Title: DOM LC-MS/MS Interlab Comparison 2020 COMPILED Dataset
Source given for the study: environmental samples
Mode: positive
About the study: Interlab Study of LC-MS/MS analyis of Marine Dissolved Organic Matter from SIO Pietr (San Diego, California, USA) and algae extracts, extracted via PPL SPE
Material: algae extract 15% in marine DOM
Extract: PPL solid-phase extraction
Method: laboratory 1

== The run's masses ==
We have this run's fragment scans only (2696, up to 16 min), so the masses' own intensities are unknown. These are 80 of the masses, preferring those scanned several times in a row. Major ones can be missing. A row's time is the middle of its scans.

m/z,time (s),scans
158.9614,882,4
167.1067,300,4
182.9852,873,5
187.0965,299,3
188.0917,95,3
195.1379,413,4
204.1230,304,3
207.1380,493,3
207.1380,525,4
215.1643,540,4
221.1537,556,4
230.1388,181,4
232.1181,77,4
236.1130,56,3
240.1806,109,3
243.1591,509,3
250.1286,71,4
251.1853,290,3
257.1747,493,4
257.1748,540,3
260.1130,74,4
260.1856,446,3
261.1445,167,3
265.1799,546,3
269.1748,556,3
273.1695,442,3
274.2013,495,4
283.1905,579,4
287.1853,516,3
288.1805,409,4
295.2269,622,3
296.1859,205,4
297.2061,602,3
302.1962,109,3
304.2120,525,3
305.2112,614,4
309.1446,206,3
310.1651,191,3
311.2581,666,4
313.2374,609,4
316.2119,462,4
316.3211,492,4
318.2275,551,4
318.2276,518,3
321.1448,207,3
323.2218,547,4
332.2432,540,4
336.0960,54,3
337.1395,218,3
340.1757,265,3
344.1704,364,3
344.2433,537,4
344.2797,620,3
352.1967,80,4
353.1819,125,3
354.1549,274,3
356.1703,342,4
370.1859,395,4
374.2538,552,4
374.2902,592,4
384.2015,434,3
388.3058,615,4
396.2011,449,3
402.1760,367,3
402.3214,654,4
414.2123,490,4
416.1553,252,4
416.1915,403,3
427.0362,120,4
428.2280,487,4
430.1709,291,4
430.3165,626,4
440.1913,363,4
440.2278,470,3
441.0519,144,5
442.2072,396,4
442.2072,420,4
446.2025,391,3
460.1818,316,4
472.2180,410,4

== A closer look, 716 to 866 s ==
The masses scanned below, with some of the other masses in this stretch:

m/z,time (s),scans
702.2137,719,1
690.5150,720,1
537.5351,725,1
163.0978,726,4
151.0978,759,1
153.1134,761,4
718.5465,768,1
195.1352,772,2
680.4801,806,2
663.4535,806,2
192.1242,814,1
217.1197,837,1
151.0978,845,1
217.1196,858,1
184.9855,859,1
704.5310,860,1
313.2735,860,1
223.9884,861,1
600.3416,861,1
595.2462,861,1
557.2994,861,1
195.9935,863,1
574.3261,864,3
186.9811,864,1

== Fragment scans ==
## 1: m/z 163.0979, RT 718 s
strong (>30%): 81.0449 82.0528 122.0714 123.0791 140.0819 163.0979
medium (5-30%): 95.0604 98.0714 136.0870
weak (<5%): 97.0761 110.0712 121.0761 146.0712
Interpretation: Ion formula C8H11N4+; adduct and structure open. (p = 1.00).
Assigned peaks: 81.0449 C4H5N2+ (C4H6N2 lost) | 95.0604 C5H7N2+ (C3H4N2 lost) | 98.0714 C4H8N3+ (C4H3N lost) | 122.0714 C6H8N3+ (C2H3N lost) | 123.0791 C6H9N3+• | 136.0870 C7H10N3+ (HCN lost) | 163.0979 C8H11N4+ (precursor)

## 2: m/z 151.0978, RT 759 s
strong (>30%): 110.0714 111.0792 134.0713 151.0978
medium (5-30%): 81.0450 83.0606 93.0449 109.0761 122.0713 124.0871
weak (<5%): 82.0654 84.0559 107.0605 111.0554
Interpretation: Ion formula C7H11N4+; adduct and structure open. (p = 0.99).
Assigned peaks: 81.0450 C4H5N2+ (C3H6N2 lost) | 83.0606 C4H7N2+ (C3H4N2 lost) | 93.0449 C5H5N2+ (C2H6N2 lost) | 109.0761 C6H9N2+ (CH2N2 lost) | 110.0714 C5H8N3+ (C2H3N lost) | 122.0713 C6H8N3+ (CH3N lost) | 124.0871 C6H10N3+ (HCN lost) | 134.0713 C7H8N3+ (NH3 lost) | 151.0978 C7H11N4+ (precursor)

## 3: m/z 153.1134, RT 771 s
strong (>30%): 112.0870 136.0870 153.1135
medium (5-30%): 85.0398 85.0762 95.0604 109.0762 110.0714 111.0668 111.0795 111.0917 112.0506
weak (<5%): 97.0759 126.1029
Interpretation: Ion formula C7H13N4+; adduct and structure open. (p = 1.00).
Assigned peaks: 85.0762 C4H9N2+ (C3H4N2 lost) | 95.0604 C5H7N2+ (C2H6N2 lost) | 109.0762 C6H9N2+ (CH4N2 lost) | 110.0714 C5H8N3+ (C2H5N lost) | 111.0668 C4H7N4+ (C3H6 lost) | 111.0917 C6H11N2+ (CH2N2 lost) | 112.0870 C5H10N3+ (C2H3N lost) | 136.0870 C7H10N3+ (NH3 lost) | 153.1135 C7H13N4+ (precursor)

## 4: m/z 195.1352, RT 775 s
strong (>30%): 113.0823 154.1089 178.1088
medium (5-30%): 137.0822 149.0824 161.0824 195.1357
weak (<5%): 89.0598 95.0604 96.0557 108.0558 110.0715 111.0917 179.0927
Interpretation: Ion formula C8H15N6+; adduct and structure open. (p = 0.99).
Assigned peaks: 95.0604 C5H7N2+ | 96.0557 C4H6N3+ (C4H9N3 lost) | 108.0558 C5H6N3+ (C3H9N3 lost) | 111.0917 C6H11N2+ (C2H4N4 lost) | 113.0823 C4H9N4+ (C4H6N2 lost) | 137.0822 C6H9N4+ (C2H6N2 lost) | 149.0824 C7H9N4+ (CH6N2 lost) | 154.1089 C6H12N5+ (C2H3N lost) | 178.1088 C8H12N5+ (NH3 lost) | 195.1357 C8H15N6+ (precursor)

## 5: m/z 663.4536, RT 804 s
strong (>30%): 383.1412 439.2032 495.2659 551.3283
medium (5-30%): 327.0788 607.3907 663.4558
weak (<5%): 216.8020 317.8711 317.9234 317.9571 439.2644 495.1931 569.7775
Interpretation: [M+H]+ of Tris(2,4-di-tert-butylphenyl)phosphate (C42H63O4P); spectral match. CC(C)(C)c1cc(C(C)(C)C)ccc1OP(=O)(Oc1ccc(C(C)(C)C)cc1C(C)(C)C)Oc1ccc(C(C)(C)C)cc1C(C)(C)C. Class: Organic phosphoric acids and derivatives.
Assigned peaks: 383.1412 C22H24O4P+ | 439.2032 C26H32O4P+ | 495.2659 C30H40O4P+ | 551.3283 C34H48O4P+ | 607.3907 C38H56O4P+ (C4H8 lost) | 663.4558 C42H64O4P+ (precursor)

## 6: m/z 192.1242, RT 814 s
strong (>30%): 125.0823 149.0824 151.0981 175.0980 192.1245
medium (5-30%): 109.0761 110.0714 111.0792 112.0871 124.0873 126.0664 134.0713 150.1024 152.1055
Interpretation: Ion formula C9H14N5+; adduct and structure open. (p = 0.98).
Assigned peaks: 109.0761 C6H9N2+ (C3H5N3 lost) | 110.0714 C5H8N3+ (C4H6N2 lost) | 112.0871 C5H10N3+ (C4H4N2 lost) | 124.0873 C6H10N3+ (C3H4N2 lost) | 125.0823 C5H9N4+ (C4H5N lost) | 134.0713 C7H8N3+ (C2H6N2 lost) | 149.0824 C7H9N4+ (C2H5N lost) | 150.1024 C8H12N3+ (CH2N2 lost) | 151.0981 C7H11N4+ (C2H3N lost) | 175.0980 C9H11N4+ (NH3 lost) | 192.1245 C9H14N5+ (precursor)

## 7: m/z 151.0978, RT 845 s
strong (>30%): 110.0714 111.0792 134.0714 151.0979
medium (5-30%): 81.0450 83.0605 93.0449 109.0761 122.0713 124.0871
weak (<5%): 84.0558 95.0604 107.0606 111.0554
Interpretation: Ion formula C7H11N4+; adduct and structure open. (p = 0.99).
Assigned peaks: 81.0450 C4H5N2+ (C3H6N2 lost) | 83.0605 C4H7N2+ (C3H4N2 lost) | 93.0449 C5H5N2+ (C2H6N2 lost) | 109.0761 C6H9N2+ (CH2N2 lost) | 110.0714 C5H8N3+ (C2H3N lost) | 122.0713 C6H8N3+ (CH3N lost) | 124.0871 C6H10N3+ (HCN lost) | 134.0714 C7H8N3+ (NH3 lost) | 151.0979 C7H11N4+ (precursor)

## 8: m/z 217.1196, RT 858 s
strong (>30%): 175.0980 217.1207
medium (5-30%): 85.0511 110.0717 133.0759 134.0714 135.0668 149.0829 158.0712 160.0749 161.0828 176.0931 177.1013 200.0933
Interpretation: Tentative composition C10H13N6+. (p = 0.74).
Assigned peaks: 110.0717 C5H8N3+ | 133.0759 C8H9N2+ (C2H4N4 lost) | 134.0714 C7H8N3+ (C3H5N3 lost) | 135.0668 C6H7N4+ (C4H6N2 lost) | 149.0829 C7H9N4+ (C3H4N2 lost) | 158.0712 C9H8N3+ (CH5N3 lost) | 161.0828 C8H9N4+ (C2H4N2 lost) | 175.0980 C9H11N4+ (CH2N2 lost) | 176.0931 C8H10N5+ (C2H3N lost) | 200.0933 C10H10N5+ (NH3 lost) | 217.1207 C10H13N6+ (precursor)

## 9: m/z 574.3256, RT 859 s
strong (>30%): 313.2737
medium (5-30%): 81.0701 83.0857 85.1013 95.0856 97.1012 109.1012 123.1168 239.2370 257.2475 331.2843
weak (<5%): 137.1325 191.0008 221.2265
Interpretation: Tentatively the lipid SQMG 16:0 (C25H48O11S, [M+NH4]+). (p = 0.59).
Assigned peaks: 81.0701 C6H9+ | 83.0857 C6H11+ | 85.1013 C6H13+ | 95.0856 C7H11+ | 97.1012 C7H13+ | 109.1012 C8H13+ | 123.1168 C9H15+ | 239.2370 C16H31O+ | 257.2475 C16H33O2+ | 313.2737 C19H37O3+ | 331.2843 C19H39O4+

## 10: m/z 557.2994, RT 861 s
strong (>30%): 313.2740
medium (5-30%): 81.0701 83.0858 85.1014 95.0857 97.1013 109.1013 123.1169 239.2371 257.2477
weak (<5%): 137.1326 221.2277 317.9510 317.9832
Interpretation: Elutes with scan 9, and the two masses fit one molecule, C25H48O11S, as [M+NH4]+ there and [M+H]+ here. So this ion is probably C25H49O11S+.
Assigned peaks: 81.0701 C6H9+ | 83.0858 C6H11+ | 85.1014 C6H13+ | 95.0857 C7H11+ | 97.1013 C7H13+ | 109.1013 C8H13+ | 123.1169 C9H15+ | 239.2371 C16H31O+ | 257.2477 C16H33O2+ | 313.2740 C19H37O3+

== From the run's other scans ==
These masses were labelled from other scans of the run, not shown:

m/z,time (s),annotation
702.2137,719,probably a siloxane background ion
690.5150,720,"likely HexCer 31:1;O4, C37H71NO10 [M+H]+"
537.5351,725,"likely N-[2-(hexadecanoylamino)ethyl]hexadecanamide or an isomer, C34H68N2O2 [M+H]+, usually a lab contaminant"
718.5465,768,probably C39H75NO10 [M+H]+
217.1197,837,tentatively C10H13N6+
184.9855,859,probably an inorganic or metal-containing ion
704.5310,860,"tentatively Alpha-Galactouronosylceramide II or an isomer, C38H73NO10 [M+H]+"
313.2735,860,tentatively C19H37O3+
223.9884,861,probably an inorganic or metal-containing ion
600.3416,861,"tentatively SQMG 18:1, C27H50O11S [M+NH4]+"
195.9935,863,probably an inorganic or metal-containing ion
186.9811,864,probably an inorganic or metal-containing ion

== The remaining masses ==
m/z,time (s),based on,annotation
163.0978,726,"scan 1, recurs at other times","C8H11N4+ (perhaps background, or a peak's tail)"
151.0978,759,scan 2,C7H11N4+
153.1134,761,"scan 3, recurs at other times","C7H13N4+ (perhaps background, or a peak's tail)"
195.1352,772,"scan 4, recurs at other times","C8H15N6+ (perhaps background, or a peak's tail)"
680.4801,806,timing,"probably [M+NH4]+ of the molecule that gives 663.4535 (putatively Tris(2,4-di-tert-butylphenyl)phosphate), usually a lab contaminant"
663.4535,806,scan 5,"putatively Tris(2,4-di-tert-butylphenyl)phosphate, C42H63O4P [M+H]+, usually a lab contaminant"
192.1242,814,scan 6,C9H14N5+
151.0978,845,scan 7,C7H11N4+
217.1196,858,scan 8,tentatively C10H13N6+
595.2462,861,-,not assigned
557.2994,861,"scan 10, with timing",probably [M+H]+ of the molecule that gives 574.3261 (tentatively SQMG 16:0)
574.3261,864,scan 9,"tentatively SQMG 16:0, C25H48O11S [M+NH4]+"

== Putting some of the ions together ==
- At 806 s, 2 masses probably come from one molecule, putatively Tris(2,4-di-tert-butylphenyl)phosphate (C42H63O4P), usually a lab contaminant: 663.4535 [M+H]+ and 680.4801 [M+NH4]+.
- At 864 s, 2 masses probably come from one molecule, tentatively SQMG 16:0 (C25H48O11S): 574.3261 [M+NH4]+ and 557.2994 [M+H]+.